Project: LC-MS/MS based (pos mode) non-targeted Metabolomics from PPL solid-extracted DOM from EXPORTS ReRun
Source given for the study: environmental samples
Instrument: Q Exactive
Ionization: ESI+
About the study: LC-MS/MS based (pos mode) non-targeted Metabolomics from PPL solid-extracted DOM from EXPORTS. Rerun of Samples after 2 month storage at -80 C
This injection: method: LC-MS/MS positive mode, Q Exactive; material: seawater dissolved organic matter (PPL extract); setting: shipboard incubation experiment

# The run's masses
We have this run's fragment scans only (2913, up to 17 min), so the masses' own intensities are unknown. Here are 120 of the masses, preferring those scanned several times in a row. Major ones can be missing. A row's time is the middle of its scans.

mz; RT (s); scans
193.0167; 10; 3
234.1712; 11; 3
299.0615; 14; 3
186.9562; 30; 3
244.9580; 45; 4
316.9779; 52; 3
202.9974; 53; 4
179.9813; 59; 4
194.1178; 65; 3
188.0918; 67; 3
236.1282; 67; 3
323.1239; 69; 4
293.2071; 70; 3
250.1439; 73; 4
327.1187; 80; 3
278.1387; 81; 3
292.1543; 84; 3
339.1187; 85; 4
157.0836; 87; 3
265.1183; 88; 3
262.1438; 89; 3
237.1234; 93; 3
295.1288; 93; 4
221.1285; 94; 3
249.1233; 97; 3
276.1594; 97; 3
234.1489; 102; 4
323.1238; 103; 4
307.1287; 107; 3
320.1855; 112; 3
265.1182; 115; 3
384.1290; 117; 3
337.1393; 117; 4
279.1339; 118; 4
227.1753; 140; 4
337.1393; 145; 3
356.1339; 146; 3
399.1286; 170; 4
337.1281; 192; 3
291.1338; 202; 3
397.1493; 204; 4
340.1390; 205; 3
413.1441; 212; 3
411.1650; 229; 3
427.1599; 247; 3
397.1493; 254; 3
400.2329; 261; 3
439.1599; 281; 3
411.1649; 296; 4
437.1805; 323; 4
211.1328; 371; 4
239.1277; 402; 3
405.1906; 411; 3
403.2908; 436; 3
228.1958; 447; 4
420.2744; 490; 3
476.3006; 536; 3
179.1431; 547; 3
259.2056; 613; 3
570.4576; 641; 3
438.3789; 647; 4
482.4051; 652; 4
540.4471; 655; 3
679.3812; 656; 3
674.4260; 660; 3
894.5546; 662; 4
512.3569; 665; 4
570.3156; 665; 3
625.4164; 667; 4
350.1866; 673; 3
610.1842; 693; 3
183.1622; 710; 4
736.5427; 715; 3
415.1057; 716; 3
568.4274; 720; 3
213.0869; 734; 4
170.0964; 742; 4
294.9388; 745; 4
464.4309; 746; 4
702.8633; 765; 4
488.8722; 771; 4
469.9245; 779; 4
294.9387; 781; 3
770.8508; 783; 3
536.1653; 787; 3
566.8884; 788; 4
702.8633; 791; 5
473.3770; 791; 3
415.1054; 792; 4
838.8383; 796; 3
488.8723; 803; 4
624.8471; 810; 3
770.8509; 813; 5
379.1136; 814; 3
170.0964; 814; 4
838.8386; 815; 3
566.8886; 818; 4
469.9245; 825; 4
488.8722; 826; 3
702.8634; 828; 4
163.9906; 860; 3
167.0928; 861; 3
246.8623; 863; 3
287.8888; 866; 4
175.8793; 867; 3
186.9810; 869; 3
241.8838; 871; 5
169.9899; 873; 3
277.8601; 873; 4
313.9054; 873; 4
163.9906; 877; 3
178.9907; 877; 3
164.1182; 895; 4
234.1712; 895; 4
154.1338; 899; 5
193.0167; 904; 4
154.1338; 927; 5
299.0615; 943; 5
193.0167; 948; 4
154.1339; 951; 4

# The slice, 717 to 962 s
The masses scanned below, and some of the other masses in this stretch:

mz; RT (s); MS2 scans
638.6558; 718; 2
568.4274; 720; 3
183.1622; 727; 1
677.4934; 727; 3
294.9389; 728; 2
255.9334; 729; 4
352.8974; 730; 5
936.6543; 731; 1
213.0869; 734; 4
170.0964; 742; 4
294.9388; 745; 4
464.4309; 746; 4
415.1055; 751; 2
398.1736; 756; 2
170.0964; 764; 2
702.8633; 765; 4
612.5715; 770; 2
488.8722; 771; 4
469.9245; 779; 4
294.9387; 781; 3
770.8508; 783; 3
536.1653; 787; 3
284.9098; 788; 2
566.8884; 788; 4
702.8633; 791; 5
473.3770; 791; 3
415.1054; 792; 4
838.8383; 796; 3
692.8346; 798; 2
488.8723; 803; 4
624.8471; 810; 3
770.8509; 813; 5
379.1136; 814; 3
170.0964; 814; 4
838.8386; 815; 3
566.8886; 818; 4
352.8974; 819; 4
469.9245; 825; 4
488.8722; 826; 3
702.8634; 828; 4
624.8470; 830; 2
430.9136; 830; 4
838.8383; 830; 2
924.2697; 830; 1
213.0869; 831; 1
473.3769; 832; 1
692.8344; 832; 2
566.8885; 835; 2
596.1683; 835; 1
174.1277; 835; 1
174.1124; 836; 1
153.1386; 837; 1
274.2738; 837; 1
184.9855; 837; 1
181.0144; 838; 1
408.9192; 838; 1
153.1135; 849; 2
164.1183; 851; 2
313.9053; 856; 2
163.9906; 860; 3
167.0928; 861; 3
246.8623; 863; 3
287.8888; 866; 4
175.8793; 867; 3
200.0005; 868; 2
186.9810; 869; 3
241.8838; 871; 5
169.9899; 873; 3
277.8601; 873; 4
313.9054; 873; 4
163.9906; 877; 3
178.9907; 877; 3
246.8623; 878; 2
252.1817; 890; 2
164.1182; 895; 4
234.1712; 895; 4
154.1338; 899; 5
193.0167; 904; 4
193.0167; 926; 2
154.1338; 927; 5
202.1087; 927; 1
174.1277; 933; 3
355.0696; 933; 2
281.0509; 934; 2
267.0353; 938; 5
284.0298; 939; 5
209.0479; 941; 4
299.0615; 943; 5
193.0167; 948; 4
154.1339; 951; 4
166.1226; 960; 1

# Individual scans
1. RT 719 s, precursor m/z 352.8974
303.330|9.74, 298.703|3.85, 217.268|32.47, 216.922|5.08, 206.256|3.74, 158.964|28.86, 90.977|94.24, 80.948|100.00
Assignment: Reads as inorganic or metal-containing ion. (p = 0.80)

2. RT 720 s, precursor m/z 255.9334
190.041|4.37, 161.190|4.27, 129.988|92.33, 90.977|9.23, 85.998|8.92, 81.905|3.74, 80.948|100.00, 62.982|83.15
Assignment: Reads as inorganic or metal-containing ion. (p = 0.80)

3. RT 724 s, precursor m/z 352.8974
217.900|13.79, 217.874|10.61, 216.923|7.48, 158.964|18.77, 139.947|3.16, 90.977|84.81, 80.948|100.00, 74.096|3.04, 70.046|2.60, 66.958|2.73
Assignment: Reads as inorganic or metal-containing ion. (p = 0.80)

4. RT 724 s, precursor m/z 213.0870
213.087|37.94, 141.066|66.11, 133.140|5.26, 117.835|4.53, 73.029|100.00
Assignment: Likely formula C9H12N2O4 ([M+H]+, ion C9H13N2O4+). (p = 0.87).
Peak formulas, by exact mass: m/z 213.087 C9H13N2O4+ precursor; m/z 141.066 C6H9N2O2+ loss of C3H4O2; m/z 73.029 C3H5O2+ loss of C6H8N2O2

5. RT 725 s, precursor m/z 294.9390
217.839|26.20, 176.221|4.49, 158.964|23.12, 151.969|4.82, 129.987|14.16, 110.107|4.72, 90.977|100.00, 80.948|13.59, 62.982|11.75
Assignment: Reads as salt cluster ion. (p = 0.80)

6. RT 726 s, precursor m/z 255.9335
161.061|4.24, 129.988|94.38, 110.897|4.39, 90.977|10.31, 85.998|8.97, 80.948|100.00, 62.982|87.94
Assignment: Reads as inorganic or metal-containing ion. (p = 0.80)

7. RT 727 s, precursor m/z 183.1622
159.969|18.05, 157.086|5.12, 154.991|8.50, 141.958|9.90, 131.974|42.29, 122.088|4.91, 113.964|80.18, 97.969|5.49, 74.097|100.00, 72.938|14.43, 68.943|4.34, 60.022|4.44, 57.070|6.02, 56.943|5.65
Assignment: Low-mass fragments fit 74.097 C4H12N+.

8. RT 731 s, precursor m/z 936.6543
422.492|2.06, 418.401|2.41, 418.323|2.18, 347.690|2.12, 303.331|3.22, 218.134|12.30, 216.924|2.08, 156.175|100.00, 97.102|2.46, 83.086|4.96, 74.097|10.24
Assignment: Low-mass fragments fit 156.175 C10H22N+, 74.097 C4H12N+.

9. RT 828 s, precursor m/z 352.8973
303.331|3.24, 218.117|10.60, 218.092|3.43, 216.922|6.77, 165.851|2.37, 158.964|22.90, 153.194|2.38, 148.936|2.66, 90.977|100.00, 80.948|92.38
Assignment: Reads as inorganic or metal-containing ion. (p = 0.80)

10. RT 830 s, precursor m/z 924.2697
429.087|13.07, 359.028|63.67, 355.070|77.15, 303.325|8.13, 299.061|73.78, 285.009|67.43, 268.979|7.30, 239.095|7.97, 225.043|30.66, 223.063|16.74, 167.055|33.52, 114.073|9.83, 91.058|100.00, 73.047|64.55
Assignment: Reads as siloxane background ion. (p = 0.95)

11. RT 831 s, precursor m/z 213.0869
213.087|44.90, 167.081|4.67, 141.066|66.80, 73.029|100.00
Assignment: Likely formula C9H12N2O4 ([M+H]+, ion C9H13N2O4+). (p = 0.84).
Candidates for C9H12N2O4 [M+H]+, with the chance of each: 3-[3-(2-carboxyethyl)imidazol-3-ium-1-yl]propanoic acid, O=C([O-])CC[n+]1ccn(CCC(=O)O)c1 0.15; other 0.85
Peak formulas, by exact mass: m/z 213.087 C9H13N2O4+ precursor; m/z 167.081 C8H11N2O2+ loss of CH2O2; m/z 141.066 C6H9N2O2+ loss of C3H4O2; m/z 73.029 C3H5O2+ loss of C6H8N2O2

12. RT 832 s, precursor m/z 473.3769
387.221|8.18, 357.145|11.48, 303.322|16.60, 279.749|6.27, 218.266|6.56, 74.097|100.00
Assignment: Low-mass fragments fit 74.097 C4H12N+. Candidate ion formulas, none certain: C26H53N2O3S+, score 0.12.

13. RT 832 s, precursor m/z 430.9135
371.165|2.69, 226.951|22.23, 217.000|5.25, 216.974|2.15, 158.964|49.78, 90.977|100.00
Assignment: Reads as salt cluster ion. (p = 0.84)

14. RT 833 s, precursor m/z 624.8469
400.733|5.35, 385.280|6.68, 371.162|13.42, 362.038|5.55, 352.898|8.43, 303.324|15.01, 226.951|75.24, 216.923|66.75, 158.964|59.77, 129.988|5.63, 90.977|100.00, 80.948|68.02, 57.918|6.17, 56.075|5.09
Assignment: Reads as inorganic or metal-containing ion. (p = 0.80)

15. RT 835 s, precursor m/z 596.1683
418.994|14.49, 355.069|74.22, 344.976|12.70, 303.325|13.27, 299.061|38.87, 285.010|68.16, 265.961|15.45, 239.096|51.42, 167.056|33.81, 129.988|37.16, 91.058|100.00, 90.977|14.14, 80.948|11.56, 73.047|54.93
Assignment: Reads as siloxane background ion. (p = 0.95)

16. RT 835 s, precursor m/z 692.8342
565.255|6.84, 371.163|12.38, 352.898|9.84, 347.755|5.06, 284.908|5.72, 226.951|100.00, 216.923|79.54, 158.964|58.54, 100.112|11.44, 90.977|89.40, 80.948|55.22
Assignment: Reads as inorganic or metal-containing ion. (p = 0.80)

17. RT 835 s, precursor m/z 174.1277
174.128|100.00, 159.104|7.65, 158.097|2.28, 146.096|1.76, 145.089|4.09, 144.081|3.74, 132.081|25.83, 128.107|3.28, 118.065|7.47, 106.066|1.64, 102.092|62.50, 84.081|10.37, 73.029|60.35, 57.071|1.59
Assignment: Likely 2,2,4-Trimethyl-1,2-dihydroquinoline, CC1=CC(C)(C)Nc2ccccc21 (C12H15N, [M+H]+).

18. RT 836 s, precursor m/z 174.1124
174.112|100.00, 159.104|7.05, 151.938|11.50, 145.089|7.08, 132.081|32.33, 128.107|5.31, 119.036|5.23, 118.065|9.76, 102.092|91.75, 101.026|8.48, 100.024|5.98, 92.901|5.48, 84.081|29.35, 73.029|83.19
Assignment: Best ion formula, uncertain: C8H16NO3+. (p = 0.81).
Peak formulas, by exact mass: m/z 174.112 C8H16NO3+ precursor; m/z 128.107 C7H14NO+ loss of CH2O2; m/z 102.092 C5H12NO+ loss of C3H4O2; m/z 84.081 C5H10N+ loss of C3H6O3; m/z 73.029 C3H5O2+ loss of C5H11NO

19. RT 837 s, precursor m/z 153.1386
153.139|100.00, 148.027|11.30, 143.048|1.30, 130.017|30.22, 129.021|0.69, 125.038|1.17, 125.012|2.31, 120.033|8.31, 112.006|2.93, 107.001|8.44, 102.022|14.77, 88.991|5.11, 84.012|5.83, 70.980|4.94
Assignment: Best ion formula, uncertain: C9H17N2+. This ion alone may not settle the call.

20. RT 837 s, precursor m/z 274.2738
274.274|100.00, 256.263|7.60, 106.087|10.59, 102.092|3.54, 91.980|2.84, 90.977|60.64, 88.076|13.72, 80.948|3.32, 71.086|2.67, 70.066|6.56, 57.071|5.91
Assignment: Composition C16H36NO2+; not identified further.

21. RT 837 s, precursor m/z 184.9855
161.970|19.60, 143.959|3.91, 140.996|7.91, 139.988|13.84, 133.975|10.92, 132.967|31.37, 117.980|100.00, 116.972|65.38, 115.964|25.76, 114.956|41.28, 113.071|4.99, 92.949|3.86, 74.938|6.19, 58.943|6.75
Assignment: Reads as inorganic or metal-containing ion. (p = 0.80)

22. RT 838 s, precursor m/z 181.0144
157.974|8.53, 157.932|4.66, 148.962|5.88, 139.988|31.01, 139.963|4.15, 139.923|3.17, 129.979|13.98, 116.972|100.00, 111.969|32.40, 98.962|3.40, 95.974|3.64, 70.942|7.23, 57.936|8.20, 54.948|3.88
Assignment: Reads as inorganic or metal-containing ion. (p = 0.80)

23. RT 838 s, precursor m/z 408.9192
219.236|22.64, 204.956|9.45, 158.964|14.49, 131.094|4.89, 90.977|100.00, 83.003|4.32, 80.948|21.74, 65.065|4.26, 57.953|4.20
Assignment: Reads as inorganic or metal-containing ion. (p = 0.80)

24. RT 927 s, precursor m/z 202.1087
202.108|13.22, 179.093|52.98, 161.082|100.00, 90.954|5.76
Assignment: Best ion formula, uncertain: C10H12N5+. (p = 0.87).
Peak formulas, by exact mass: m/z 202.108 C10H12N5+ precursor; m/z 161.082 C8H9N4+ loss of C2H3N

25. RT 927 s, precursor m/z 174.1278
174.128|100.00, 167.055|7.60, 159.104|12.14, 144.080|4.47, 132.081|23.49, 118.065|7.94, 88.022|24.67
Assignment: Likely formula C12H15N ([M+H]+, ion C12H16N+). This scan alone may not settle the call. (p = 0.87).
Candidates for C12H15N [M+H]+, with the chance of each: 2,2,4-Trimethyl-1,2-dihydroquinoline, CC1=CC(C)(C)Nc2ccccc21 0.21; other 0.79
Peak formulas, by exact mass: m/z 174.128 C12H16N+ precursor; m/z 159.104 C11H13N+•; m/z 132.081 C9H10N+ loss of C3H6; m/z 118.065 C8H8N+ loss of C4H8

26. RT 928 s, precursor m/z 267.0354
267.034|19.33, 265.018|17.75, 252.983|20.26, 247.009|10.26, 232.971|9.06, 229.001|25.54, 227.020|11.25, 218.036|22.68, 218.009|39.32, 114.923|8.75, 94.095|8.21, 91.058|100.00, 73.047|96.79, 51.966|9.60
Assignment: Likely iron adduct ion: FeC8H19O4S+. This scan alone may not settle the call. (p = 0.83)

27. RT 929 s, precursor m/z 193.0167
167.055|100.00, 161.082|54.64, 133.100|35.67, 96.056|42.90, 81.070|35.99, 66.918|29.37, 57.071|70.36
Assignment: Reads as siloxane background ion. This scan alone may not settle the call. (p = 0.93)

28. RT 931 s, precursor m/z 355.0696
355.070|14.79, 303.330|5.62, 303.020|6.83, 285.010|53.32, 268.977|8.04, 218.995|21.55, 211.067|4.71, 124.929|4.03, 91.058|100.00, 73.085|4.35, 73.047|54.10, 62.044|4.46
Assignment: Reads as siloxane background ion. (p = 0.95)

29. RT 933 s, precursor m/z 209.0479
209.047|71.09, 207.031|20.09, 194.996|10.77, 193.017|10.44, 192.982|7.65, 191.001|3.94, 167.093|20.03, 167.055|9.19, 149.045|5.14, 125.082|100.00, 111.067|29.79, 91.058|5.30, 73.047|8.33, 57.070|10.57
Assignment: Low-mass fragments fit 149.045 C5H9O5+, 111.067 C4H7N4+, 57.070 C4H9+.

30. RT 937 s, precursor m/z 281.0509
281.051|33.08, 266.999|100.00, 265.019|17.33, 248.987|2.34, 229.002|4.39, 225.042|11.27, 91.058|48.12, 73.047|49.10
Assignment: Reads as siloxane background ion. (p = 0.95)

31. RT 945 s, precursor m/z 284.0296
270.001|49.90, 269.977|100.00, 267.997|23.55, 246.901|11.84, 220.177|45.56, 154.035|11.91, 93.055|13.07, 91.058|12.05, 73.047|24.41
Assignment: Reads as inorganic or metal-containing ion. This scan alone may not settle the call. (p = 0.73)

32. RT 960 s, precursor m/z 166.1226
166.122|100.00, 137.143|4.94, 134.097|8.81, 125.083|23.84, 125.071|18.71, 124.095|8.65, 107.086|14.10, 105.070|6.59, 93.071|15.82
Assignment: Composition C10H16NO+; not identified further.

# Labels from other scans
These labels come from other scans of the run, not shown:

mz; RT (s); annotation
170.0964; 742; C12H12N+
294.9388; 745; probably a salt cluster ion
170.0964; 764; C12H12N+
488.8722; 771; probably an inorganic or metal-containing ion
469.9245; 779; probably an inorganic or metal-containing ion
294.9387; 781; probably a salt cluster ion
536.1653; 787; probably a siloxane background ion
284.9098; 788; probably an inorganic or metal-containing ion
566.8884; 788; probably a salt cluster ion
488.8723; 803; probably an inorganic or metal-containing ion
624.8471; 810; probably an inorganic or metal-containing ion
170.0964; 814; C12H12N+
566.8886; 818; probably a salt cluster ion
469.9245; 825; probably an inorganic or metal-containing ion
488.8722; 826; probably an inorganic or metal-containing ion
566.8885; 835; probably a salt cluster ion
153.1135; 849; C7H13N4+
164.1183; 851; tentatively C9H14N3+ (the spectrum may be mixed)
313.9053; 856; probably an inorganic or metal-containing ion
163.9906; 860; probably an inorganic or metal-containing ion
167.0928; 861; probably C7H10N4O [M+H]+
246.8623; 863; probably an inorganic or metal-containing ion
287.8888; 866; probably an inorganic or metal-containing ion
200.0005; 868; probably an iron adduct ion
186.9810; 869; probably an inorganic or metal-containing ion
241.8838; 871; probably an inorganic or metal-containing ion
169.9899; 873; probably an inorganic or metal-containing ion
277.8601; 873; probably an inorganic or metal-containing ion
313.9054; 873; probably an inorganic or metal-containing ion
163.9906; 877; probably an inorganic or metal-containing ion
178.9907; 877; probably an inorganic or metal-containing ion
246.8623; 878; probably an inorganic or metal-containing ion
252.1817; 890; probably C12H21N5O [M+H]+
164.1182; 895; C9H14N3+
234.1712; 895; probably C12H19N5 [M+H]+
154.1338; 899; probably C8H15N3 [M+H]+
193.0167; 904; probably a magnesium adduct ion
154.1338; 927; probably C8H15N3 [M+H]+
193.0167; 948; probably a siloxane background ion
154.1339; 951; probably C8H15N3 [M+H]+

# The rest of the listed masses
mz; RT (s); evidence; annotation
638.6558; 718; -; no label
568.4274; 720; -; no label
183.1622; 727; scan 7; no label
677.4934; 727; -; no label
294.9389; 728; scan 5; probably a salt cluster ion
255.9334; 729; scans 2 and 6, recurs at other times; probably an inorganic or metal-containing ion (perhaps background, or a peak's tail)
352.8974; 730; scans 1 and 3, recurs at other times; probably an inorganic or metal-containing ion (perhaps background, or a peak's tail)
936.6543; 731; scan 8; no label
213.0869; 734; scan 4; probably C9H12N2O4 [M+H]+
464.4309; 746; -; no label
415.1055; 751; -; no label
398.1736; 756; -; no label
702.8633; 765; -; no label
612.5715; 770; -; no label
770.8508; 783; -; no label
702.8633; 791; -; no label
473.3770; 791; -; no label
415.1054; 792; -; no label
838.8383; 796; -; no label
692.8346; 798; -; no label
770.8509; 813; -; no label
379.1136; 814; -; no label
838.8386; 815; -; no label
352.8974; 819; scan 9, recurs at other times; probably an inorganic or metal-containing ion (perhaps background, or a peak's tail)
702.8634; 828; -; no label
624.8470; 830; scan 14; probably an inorganic or metal-containing ion
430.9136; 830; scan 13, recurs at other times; probably a salt cluster ion (perhaps background, or a peak's tail)
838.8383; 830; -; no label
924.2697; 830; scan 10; probably a siloxane background ion
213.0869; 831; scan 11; probably C9H12N2O4 [M+H]+
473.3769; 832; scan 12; no label
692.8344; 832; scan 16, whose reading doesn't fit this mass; no label
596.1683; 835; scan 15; probably a siloxane background ion
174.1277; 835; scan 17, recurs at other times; likely 2,2,4-Trimethyl-1,2-dihydroquinoline, C12H15N [M+H]+, usually a lab contaminant (perhaps background, or a peak's tail)
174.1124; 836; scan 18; tentatively C8H16NO3+
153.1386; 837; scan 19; tentatively C9H17N2+
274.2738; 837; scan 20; probably C16H36NO2+
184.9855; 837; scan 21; probably an inorganic or metal-containing ion
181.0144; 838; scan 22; probably an inorganic or metal-containing ion
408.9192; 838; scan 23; probably an inorganic or metal-containing ion
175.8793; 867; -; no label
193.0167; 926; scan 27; probably a siloxane background ion
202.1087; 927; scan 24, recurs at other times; tentatively C10H12N5+ (perhaps background, or a peak's tail)
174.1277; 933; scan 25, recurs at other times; probably C12H15N [M+H]+ (perhaps background, or a peak's tail)
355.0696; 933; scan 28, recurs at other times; probably a siloxane background ion (perhaps background, or a peak's tail)
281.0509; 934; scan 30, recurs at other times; probably a siloxane background ion (perhaps background, or a peak's tail)
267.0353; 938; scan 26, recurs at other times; probably an iron adduct ion (perhaps background, or a peak's tail)
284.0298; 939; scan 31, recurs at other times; probably an inorganic or metal-containing ion (perhaps background, or a peak's tail)
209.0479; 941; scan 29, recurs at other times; no label (perhaps background, or a peak's tail)
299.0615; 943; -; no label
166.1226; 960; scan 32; probably C10H16NO+